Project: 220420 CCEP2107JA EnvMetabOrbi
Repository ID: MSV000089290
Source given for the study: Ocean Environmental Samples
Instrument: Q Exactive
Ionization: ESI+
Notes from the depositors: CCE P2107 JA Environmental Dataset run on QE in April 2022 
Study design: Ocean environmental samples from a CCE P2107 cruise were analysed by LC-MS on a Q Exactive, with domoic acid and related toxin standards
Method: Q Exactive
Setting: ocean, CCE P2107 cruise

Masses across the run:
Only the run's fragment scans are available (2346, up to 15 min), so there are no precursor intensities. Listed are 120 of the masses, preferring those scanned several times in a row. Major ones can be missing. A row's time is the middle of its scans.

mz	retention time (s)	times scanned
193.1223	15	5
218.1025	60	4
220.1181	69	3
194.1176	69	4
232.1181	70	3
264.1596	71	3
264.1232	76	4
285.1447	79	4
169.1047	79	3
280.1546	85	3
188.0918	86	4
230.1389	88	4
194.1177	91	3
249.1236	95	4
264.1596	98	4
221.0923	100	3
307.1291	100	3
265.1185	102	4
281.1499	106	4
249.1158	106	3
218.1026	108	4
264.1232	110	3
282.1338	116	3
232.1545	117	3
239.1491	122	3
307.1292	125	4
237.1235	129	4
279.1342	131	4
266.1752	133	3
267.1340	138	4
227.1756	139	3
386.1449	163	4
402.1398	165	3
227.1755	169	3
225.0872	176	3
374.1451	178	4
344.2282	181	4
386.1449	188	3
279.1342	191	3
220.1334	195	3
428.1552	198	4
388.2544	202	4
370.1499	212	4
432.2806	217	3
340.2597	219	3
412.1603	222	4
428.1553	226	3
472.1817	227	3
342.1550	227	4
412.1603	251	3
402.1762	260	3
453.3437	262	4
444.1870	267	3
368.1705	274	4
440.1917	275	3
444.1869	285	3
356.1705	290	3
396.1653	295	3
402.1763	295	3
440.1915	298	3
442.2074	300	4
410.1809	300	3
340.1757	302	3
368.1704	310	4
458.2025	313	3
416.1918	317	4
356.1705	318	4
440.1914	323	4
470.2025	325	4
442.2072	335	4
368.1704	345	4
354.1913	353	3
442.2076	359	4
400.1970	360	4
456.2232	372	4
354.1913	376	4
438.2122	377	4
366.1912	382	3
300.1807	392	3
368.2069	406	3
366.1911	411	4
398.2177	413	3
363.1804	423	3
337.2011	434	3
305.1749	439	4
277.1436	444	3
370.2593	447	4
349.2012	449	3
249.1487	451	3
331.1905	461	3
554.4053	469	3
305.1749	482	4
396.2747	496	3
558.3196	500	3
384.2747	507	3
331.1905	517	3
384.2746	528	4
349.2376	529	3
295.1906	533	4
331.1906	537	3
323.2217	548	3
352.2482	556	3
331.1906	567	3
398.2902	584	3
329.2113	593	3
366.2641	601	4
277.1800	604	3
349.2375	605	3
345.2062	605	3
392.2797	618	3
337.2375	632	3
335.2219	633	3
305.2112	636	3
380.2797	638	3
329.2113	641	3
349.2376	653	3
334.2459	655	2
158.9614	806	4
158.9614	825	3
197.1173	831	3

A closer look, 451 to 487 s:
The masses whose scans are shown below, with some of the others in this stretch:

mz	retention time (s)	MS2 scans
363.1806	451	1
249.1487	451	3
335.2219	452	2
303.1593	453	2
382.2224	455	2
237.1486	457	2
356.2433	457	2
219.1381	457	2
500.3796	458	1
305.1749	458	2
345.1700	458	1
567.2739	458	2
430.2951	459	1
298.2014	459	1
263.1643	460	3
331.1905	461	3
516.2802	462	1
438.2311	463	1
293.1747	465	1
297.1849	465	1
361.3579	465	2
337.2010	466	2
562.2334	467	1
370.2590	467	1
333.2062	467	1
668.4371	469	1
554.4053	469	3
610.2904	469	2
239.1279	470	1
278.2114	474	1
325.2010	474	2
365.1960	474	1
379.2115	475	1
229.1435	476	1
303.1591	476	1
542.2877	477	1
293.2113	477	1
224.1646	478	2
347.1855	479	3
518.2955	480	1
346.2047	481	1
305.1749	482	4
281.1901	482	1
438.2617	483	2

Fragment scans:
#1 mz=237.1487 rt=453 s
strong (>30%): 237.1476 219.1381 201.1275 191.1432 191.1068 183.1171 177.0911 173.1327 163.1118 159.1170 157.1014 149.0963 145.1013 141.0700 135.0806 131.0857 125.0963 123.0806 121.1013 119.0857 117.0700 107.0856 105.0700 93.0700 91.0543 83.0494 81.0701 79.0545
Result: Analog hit: Damsin | C=C1C(=O)OC2C1CCC(C)C1CCC(=O)C12C | [M+H]+ | delta -12.0000 | -C. That gives C14H20O3 ([M+H]+). The scaffold is a hypothesis.
Annotated peaks: 237.1476 C14H21O3+ (precursor); 219.1381 C14H19O2+ loss of H2O; 201.1275 C14H17O+ loss of 2 H2O; 191.1432 C13H19O+ loss of CH2O2; 191.1068 C12H15O2+ loss of C2H6O; 183.1171 C14H15+ loss of 3 H2O; 177.0911 C11H13O2+ loss of C3H8O; 173.1327 C13H17+ loss of CH2O2 + H2O; 163.1118 C11H15O+ loss of C3H6O2; 159.1170 C12H15+ loss of C2H6O3; 157.1014 C12H13+; 149.0963 C10H13O+ loss of C4H8O2; 125.0963 C8H13O+; 123.0806 C8H11O+; 119.0857 C9H11+; 117.0700 C9H9+; 107.0856 C8H11+; 105.0700 C8H9+; 93.0700 C7H9+; 91.0543 C7H7+; 81.0701 C6H9+; 79.0545 C6H7+

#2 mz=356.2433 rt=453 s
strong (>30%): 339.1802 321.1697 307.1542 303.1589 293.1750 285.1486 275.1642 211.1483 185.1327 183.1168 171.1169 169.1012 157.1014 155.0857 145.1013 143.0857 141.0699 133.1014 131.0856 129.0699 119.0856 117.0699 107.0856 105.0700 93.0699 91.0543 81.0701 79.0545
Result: Ion C19H34NO5+, likely [M+NH4]+ of C19H30O5; structure open.
Annotated peaks: 293.1750 C17H25O4+; 275.1642 C17H23O3+; 211.1483 C16H19+; 185.1327 C14H17+; 183.1168 C14H15+; 171.1169 C13H15+; 169.1012 C13H13+; 157.1014 C12H13+; 155.0857 C12H11+; 143.0857 C11H11+; 141.0699 C11H9+; 129.0699 C10H9+; 119.0856 C9H11+; 117.0699 C9H9+; 107.0856 C8H11+; 105.0700 C8H9+; 93.0699 C7H9+; 91.0543 C7H7+; 81.0701 C6H9+; 79.0545 C6H7+

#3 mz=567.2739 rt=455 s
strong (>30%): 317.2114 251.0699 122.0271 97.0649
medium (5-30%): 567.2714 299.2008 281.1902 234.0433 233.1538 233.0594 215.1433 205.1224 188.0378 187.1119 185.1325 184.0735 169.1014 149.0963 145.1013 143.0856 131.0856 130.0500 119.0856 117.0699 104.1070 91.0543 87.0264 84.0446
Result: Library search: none. Ranked ion formulas (unconfirmed): C28H43N2O8S+ 0.53. If C28H43N2O8S+: fragments: 317.2114 C20H29O3+, 299.2008 C20H27O2+, 234.0433 C8H12NO5S+, 233.1538 C15H21O2+, 215.1433 C15H19O+, 205.1224 C13H17O2+, 188.0378 C7H10NO3S+, 187.1119 C13H15O+, 185.1325 C14H17+, 169.1014 C13H13+, 149.0963 C10H13O+, 143.0856 C11H11+, 130.0500 C5H8NO3+, 122.0271 C3H8NO2S+, 119.0856 C9H11+, 117.0699 C9H9+, 104.1070 C5H14NO+, 97.0649 C6H9O+, 91.0543 C7H7+, 87.0264 C4H7S+, 84.0446 C4H6NO+.

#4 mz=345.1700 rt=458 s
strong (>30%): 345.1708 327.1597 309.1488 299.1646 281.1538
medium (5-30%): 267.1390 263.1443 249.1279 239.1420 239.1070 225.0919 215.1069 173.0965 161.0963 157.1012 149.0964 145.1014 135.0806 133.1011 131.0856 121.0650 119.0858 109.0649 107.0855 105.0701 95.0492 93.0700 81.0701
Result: The ion is C20H25O5+.
Annotated peaks: 345.1708 C20H25O5+ (precursor); 327.1597 C20H23O4+ loss of H2O; 309.1488 C20H21O3+ loss of 2 H2O; 299.1646 C19H23O3+ loss of CH2O2; 281.1538 C19H21O2+ loss of CH2O2 + H2O; 267.1390 C18H19O2+ loss of C2H6O3; 263.1443 C19H19O+; 249.1279 C18H17O+; 239.1070 C16H15O2+; 225.0919 C15H13O2+; 215.1069 C14H15O2+; 173.0965 C12H13O+; 161.0963 C11H13O+; 157.1012 C12H13+; 149.0964 C10H13O+; 121.0650 C8H9O+; 119.0858 C9H11+; 109.0649 C7H9O+; 107.0855 C8H11+; 105.0701 C8H9+; 95.0492 C6H7O+; 93.0700 C7H9+; 81.0701 C6H9+

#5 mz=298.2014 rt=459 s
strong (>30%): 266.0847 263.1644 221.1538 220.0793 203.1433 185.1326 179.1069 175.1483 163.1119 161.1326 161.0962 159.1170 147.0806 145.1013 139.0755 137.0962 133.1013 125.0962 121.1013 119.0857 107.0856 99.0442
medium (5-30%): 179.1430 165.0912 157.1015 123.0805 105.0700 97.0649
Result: Ion C16H28NO4+, likely [M+NH4]+ of C16H24O4; structure open.
Annotated peaks: 263.1644 C16H23O3+ loss of H2O + NH3; 221.1538 C14H21O2+ loss of C2H7NO2; 203.1433 C14H19O+; 185.1326 C14H17+; 179.1430 C12H19O+; 179.1069 C11H15O2+; 175.1483 C13H19+; 165.0912 C10H13O2+; 163.1119 C11H15O+; 161.1326 C12H17+; 161.0962 C11H13O+; 159.1170 C12H15+; 157.1015 C12H13+; 147.0806 C10H11O+; 139.0755 C8H11O2+; 137.0962 C9H13O+; 125.0962 C8H13O+; 123.0805 C8H11O+; 119.0857 C9H11+; 107.0856 C8H11+; 105.0700 C8H9+; 99.0442 C5H7O2+; 97.0649 C6H9O+

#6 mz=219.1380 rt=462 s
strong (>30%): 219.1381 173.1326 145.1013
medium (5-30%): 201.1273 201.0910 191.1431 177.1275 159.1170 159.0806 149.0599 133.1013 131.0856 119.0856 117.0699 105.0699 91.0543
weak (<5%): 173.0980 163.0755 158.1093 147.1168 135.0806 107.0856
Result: Appears at about the same time as scan 1, and together they fit one molecule, C14H20O3, as [M+H]+ there and [M+H-H2O]+ here. So this ion is probably C14H19O2+.
Annotated peaks: 219.1381 C14H19O2+ (precursor); 201.1273 C14H17O+ loss of H2O; 191.1431 C13H19O+ loss of CO; 177.1275 C12H17O+ loss of C2H2O; 173.1326 C13H17+ loss of CH2O2; 163.0755 C10H11O2+ loss of C4H8; 159.1170 C12H15+ loss of C2H4O2; 159.0806 C11H11O+ loss of C3H8O; 149.0599 C9H9O2+ loss of C5H10; 147.1168 C11H15+ loss of C3H4O2; 119.0856 C9H11+; 117.0699 C9H9+; 107.0856 C8H11+; 105.0699 C8H9+; 91.0543 C7H7+

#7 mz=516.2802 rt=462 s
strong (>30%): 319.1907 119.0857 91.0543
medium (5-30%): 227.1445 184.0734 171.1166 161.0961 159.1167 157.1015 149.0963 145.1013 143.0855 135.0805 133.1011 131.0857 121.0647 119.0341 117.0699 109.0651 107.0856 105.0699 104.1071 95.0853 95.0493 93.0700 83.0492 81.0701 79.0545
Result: Ion C25H42NO10+, likely [M+NH4]+ of C25H38O10; structure open.
Annotated peaks: 319.1907 C19H27O4+; 171.1166 C13H15+; 161.0961 C11H13O+; 159.1167 C12H15+; 157.1015 C12H13+; 149.0963 C10H13O+; 143.0855 C11H11+; 121.0647 C8H9O+; 119.0857 C9H11+; 119.0341 C4H7O4+; 117.0699 C9H9+; 109.0651 C7H9O+; 107.0856 C8H11+; 105.0699 C8H9+; 95.0853 C7H11+; 95.0493 C6H7O+; 93.0700 C7H9+; 91.0543 C7H7+; 83.0492 C5H7O+; 81.0701 C6H9+; 79.0545 C6H7+

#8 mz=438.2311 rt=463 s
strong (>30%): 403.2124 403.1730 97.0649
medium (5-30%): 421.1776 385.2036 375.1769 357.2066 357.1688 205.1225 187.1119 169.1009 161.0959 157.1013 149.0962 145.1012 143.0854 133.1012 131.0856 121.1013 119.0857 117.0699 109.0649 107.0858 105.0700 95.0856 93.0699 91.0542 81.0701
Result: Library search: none. No formula scored well. By mass alone: 169.1009 C13H13+, 161.0959 C11H13O+, 157.1013 C12H13+, 149.0962 C10H13O+, 143.0854 C11H11+, 119.0857 C9H11+, 117.0699 C9H9+, 109.0649 C7H9O+, 107.0858 C8H11+, 105.0700 C8H9+, 97.0649 C6H9O+, 95.0856 C7H11+, 93.0699 C7H9+, 91.0542 C7H7+, 81.0701 C6H9+. Commonly read as 91.0542 (benzyl or tropylium), though other structures fit.

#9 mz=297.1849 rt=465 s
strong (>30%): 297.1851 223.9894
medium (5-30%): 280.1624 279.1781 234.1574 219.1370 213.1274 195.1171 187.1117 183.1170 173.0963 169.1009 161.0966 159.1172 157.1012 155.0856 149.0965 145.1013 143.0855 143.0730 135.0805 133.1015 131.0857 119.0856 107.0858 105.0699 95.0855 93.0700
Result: The ion is C20H25O2+. Likely class: Steroids and steroid derivatives.
Annotated peaks: 297.1851 C20H25O2+ (precursor); 213.1274 C15H17O+ loss of C5H8O; 195.1171 C15H15+; 187.1117 C13H15O+; 183.1170 C14H15+; 173.0963 C12H13O+; 169.1009 C13H13+; 161.0966 C11H13O+; 159.1172 C12H15+; 157.1012 C12H13+; 155.0856 C12H11+; 149.0965 C10H13O+; 143.0855 C11H11+; 119.0856 C9H11+; 107.0858 C8H11+; 105.0699 C8H9+; 95.0855 C7H11+; 93.0700 C7H9+

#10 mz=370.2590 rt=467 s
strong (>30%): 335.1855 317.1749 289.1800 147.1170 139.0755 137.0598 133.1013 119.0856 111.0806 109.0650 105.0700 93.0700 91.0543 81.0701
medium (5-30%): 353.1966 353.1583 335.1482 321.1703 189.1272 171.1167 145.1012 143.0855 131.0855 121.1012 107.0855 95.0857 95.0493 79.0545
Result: Ion C20H36NO5+, likely [M+NH4]+ of C20H32O5; structure open.
Annotated peaks: 289.1800 C18H25O3+; 189.1272 C13H17O+; 171.1167 C13H15+; 147.1170 C11H15+; 143.0855 C11H11+; 139.0755 C8H11O2+; 137.0598 C8H9O2+; 119.0856 C9H11+; 111.0806 C7H11O+; 109.0650 C7H9O+; 107.0855 C8H11+; 105.0700 C8H9+; 95.0857 C7H11+; 95.0493 C6H7O+; 93.0700 C7H9+; 91.0543 C7H7+; 81.0701 C6H9+; 79.0545 C6H7+

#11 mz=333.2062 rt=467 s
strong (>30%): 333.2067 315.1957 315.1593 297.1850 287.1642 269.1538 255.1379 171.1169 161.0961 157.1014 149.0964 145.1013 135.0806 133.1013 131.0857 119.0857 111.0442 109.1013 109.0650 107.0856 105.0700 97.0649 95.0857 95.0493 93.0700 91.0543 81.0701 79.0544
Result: The ion is C20H29O4+.
Annotated peaks: 333.2067 C20H29O4+ (precursor); 315.1957 C20H27O3+ loss of H2O; 297.1850 C20H25O2+ loss of 2 H2O; 287.1642 C18H23O3+ loss of C2H6O; 269.1538 C18H21O2+; 255.1379 C17H19O2+; 171.1169 C13H15+; 161.0961 C11H13O+; 157.1014 C12H13+; 149.0964 C10H13O+; 119.0857 C9H11+; 111.0442 C6H7O2+; 109.1013 C8H13+; 109.0650 C7H9O+; 107.0856 C8H11+; 105.0700 C8H9+; 97.0649 C6H9O+; 95.0857 C7H11+; 95.0493 C6H7O+; 93.0700 C7H9+; 91.0543 C7H7+; 81.0701 C6H9+; 79.0544 C6H7+

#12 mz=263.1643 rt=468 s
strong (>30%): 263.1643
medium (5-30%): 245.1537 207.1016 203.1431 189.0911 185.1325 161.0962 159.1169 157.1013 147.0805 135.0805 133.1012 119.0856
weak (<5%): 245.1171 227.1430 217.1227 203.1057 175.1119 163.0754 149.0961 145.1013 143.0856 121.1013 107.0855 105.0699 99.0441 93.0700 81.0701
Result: Level 3: related to the [M+H-H2O]+ ion of artemisinin, CC1CCC2C(C)C(=O)OC3OC4(C)CCC1C32OO4, with +CH2 -O (-1.9793 Da). That gives C16H23O3+. The formula is firmer than the structure.
Annotated peaks: 263.1643 C16H23O3+ (precursor); 245.1537 C16H21O2+ loss of H2O; 227.1430 C16H19O+ loss of 2 H2O; 207.1016 C12H15O3+ loss of C4H8; 203.1431 C14H19O+ loss of C2H4O2; 189.0911 C12H13O2+ loss of C4H10O; 185.1325 C14H17+ loss of C2H6O3; 175.1119 C12H15O+ loss of C4H8O2; 161.0962 C11H13O+; 159.1169 C12H15+; 157.1013 C12H13+; 149.0961 C10H13O+; 147.0805 C10H11O+; 143.0856 C11H11+; 119.0856 C9H11+; 107.0855 C8H11+; 105.0699 C8H9+; 99.0441 C5H7O2+; 93.0700 C7H9+; 81.0701 C6H9+

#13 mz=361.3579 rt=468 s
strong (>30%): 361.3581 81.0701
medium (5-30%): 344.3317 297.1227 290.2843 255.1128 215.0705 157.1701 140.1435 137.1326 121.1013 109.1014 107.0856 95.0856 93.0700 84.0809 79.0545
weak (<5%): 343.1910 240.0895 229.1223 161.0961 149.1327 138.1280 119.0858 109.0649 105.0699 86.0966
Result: Ion C24H45N2+, likely [M+H]+ of C24H44N2; structure open.
Structure candidates for C24H44N2 [M+H]+, most likely first: CC(C)=CCCC(C)=CCCC(C)=CCN(CC=C(C)C)CCCCN (in silico) 21%; something else 79%
Annotated peaks: 361.3581 C24H45N2+ (precursor); 344.3317 C24H42N+ loss of NH3; 290.2843 C20H36N+ loss of C4H9N; 157.1701 C9H21N2+; 149.1327 C11H17+; 140.1435 C9H18N+; 138.1280 C9H16N+; 137.1326 C10H17+; 119.0858 C9H11+; 109.1014 C8H13+; 107.0856 C8H11+; 105.0699 C8H9+; 95.0856 C7H11+; 93.0700 C7H9+; 86.0966 C5H12N+; 84.0809 C5H10N+; 81.0701 C6H9+; 79.0545 C6H7+

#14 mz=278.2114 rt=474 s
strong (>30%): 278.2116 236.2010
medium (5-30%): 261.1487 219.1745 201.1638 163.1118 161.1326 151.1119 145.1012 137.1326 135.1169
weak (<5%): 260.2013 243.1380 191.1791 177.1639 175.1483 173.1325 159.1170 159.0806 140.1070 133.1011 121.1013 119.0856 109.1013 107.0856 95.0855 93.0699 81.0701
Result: Ion C17H28NO2+, likely [M+H]+ of C17H27NO2; structure open.
Annotated peaks: 278.2116 C17H28NO2+ (precursor); 260.2013 C17H26NO+ loss of H2O; 236.2010 C15H26NO+ loss of C2H2O; 219.1745 C15H23O+ loss of C2H5NO; 201.1638 C15H21+ loss of C2H7NO2; 191.1791 C14H23+ loss of C3H5NO2; 177.1639 C13H21+; 175.1483 C13H19+; 173.1325 C13H17+; 163.1118 C11H15O+; 161.1326 C12H17+; 159.1170 C12H15+; 151.1119 C10H15O+; 140.1070 C8H14NO+; 137.1326 C10H17+; 135.1169 C10H15+; 119.0856 C9H11+; 109.1013 C8H13+; 107.0856 C8H11+; 95.0855 C7H11+; 93.0699 C7H9+; 81.0701 C6H9+

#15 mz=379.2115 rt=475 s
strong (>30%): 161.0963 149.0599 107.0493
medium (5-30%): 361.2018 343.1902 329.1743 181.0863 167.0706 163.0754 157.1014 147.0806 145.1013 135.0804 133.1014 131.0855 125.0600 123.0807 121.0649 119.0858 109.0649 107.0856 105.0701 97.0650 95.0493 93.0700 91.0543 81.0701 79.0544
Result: The ion is C21H31O6+.
Annotated peaks: 361.2018 C21H29O5+ loss of H2O; 343.1902 C21H27O4+ loss of 2 H2O; 329.1743 C20H25O4+; 181.0863 C10H13O3+; 167.0706 C9H11O3+; 163.0754 C10H11O2+; 161.0963 C11H13O+; 157.1014 C12H13+; 149.0599 C9H9O2+; 147.0806 C10H11O+; 125.0600 C7H9O2+; 123.0807 C8H11O+; 121.0649 C8H9O+; 119.0858 C9H11+; 109.0649 C7H9O+; 107.0856 C8H11+; 107.0493 C7H7O+; 105.0701 C8H9+; 97.0650 C6H9O+; 95.0493 C6H7O+; 93.0700 C7H9+; 91.0543 C7H7+; 81.0701 C6H9+; 79.0544 C6H7+

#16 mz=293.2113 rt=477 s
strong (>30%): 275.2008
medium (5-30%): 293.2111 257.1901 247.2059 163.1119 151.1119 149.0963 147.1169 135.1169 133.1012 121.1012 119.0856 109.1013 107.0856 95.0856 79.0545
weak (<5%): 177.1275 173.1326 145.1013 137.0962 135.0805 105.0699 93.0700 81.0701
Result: The ion is C18H29O3+.
Annotated peaks: 293.2111 C18H29O3+ (precursor); 275.2008 C18H27O2+ loss of H2O; 257.1901 C18H25O+ loss of 2 H2O; 247.2059 C17H27O+ loss of CH2O2; 177.1275 C12H17O+; 173.1326 C13H17+; 163.1119 C11H15O+; 151.1119 C10H15O+; 149.0963 C10H13O+; 147.1169 C11H15+; 137.0962 C9H13O+; 135.1169 C10H15+; 119.0856 C9H11+; 109.1013 C8H13+; 107.0856 C8H11+; 105.0699 C8H9+; 95.0856 C7H11+; 93.0700 C7H9+; 81.0701 C6H9+; 79.0545 C6H7+

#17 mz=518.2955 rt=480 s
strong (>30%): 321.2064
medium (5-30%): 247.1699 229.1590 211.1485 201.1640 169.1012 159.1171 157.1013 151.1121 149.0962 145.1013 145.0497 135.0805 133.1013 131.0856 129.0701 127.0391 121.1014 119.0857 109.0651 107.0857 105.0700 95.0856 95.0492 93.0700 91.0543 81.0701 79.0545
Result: Ion C25H44NO10+, likely [M+NH4]+ of C25H40O10; structure open.
Annotated peaks: 321.2064 C19H29O4+; 247.1699 C16H23O2+; 229.1590 C16H21O+; 211.1485 C16H19+; 201.1640 C15H21+; 169.1012 C13H13+; 159.1171 C12H15+; 157.1013 C12H13+; 151.1121 C10H15O+; 149.0962 C10H13O+; 145.0497 C6H9O4+; 129.0701 C10H9+; 127.0391 C6H7O3+; 119.0857 C9H11+; 109.0651 C7H9O+; 107.0857 C8H11+; 105.0700 C8H9+; 95.0856 C7H11+; 95.0492 C6H7O+; 93.0700 C7H9+; 91.0543 C7H7+; 81.0701 C6H9+; 79.0545 C6H7+

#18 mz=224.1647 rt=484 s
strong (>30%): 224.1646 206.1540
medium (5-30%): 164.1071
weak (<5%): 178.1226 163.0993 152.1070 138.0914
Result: Ion C13H22NO2+, likely [M+H]+ of C13H21NO2; structure open.
Annotated peaks: 224.1646 C13H22NO2+ (precursor); 206.1540 C13H20NO+ loss of H2O; 178.1226 C11H16NO+ loss of C2H6O; 164.1071 C10H14NO+ loss of C3H8O; 152.1070 C9H14NO+ loss of C4H8O; 138.0914 C8H12NO+ loss of C5H10O

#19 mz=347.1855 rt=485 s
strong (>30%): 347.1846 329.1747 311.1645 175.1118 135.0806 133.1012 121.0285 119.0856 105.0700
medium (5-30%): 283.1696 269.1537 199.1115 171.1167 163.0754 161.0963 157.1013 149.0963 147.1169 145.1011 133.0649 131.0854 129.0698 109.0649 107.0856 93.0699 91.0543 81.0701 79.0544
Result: Level 3: related to the [M+H]+ ion of 5-[2-(furan-3-yl)ethyl]-8a-(hydroxymethyl)-5,6-dimethyl-3,4,4a,6,7,8-hexahydronaphthalene-1-carboxylic acid, CC1CCC2(CO)C(C(=O)O)=CCCC2C1(C)CCc1ccoc1, with +O -H2 (+13.9793 Da). That gives C20H26O5 ([M+H]+). The formula is firmer than the structure.
Annotated peaks: 347.1846 C20H27O5+ (precursor); 329.1747 C20H25O4+ loss of H2O; 311.1645 C20H23O3+ loss of 2 H2O; 283.1696 C19H23O2+ loss of CH2O2 + H2O; 199.1115 C14H15O+; 163.0754 C10H11O2+; 161.0963 C11H13O+; 157.1013 C12H13+; 149.0963 C10H13O+; 147.1169 C11H15+; 133.0649 C9H9O+; 129.0698 C10H9+; 121.0285 C7H5O2+; 119.0856 C9H11+; 109.0649 C7H9O+; 107.0856 C8H11+; 105.0700 C8H9+; 93.0699 C7H9+; 91.0543 C7H7+; 81.0701 C6H9+; 79.0544 C6H7+

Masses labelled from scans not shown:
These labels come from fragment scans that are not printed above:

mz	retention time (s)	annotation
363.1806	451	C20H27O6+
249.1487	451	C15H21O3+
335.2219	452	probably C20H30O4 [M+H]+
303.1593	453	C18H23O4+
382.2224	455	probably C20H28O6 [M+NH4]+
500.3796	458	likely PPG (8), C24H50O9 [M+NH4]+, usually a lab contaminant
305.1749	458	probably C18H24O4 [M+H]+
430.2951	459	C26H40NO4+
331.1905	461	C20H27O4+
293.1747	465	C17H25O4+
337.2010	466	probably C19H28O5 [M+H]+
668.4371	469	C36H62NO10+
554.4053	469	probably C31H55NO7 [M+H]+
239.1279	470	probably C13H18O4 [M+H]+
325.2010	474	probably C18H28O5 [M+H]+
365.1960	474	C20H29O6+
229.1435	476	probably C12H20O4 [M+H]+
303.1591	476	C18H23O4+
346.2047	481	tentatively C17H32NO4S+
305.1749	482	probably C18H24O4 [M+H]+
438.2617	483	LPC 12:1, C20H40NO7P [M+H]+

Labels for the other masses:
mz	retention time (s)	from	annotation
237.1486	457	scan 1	probably C14H20O3 [M+H]+
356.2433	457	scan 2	probably C19H30O5 [M+NH4]+
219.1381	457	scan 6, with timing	probably [M+H-H2O]+ of the molecule that gives 237.1486 (C14H20O3)
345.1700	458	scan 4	C20H25O5+
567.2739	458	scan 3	no label
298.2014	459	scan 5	probably C16H24O4 [M+NH4]+
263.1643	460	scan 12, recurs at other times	C16H23O3+ (perhaps background, or a peak's tail)
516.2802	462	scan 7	probably C25H38O10 [M+NH4]+
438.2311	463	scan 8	no label
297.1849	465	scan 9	C20H25O2+
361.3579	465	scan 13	probably C24H44N2 [M+H]+
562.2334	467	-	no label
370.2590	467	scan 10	probably C20H32O5 [M+NH4]+
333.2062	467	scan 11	C20H29O4+
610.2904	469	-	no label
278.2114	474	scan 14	probably C17H27NO2 [M+H]+
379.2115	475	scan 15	C21H31O6+
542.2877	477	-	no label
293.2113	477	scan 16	C18H29O3+
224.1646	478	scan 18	probably C13H21NO2 [M+H]+
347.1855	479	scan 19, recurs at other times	probably C20H26O5 [M+H]+ (perhaps background, or a peak's tail)
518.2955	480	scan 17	probably C25H40O10 [M+NH4]+
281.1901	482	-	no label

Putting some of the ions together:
- At 457 s, 2 masses probably come from one molecule, C14H20O3: 237.1486 [M+H]+ and 219.1381 [M+H-H2O]+.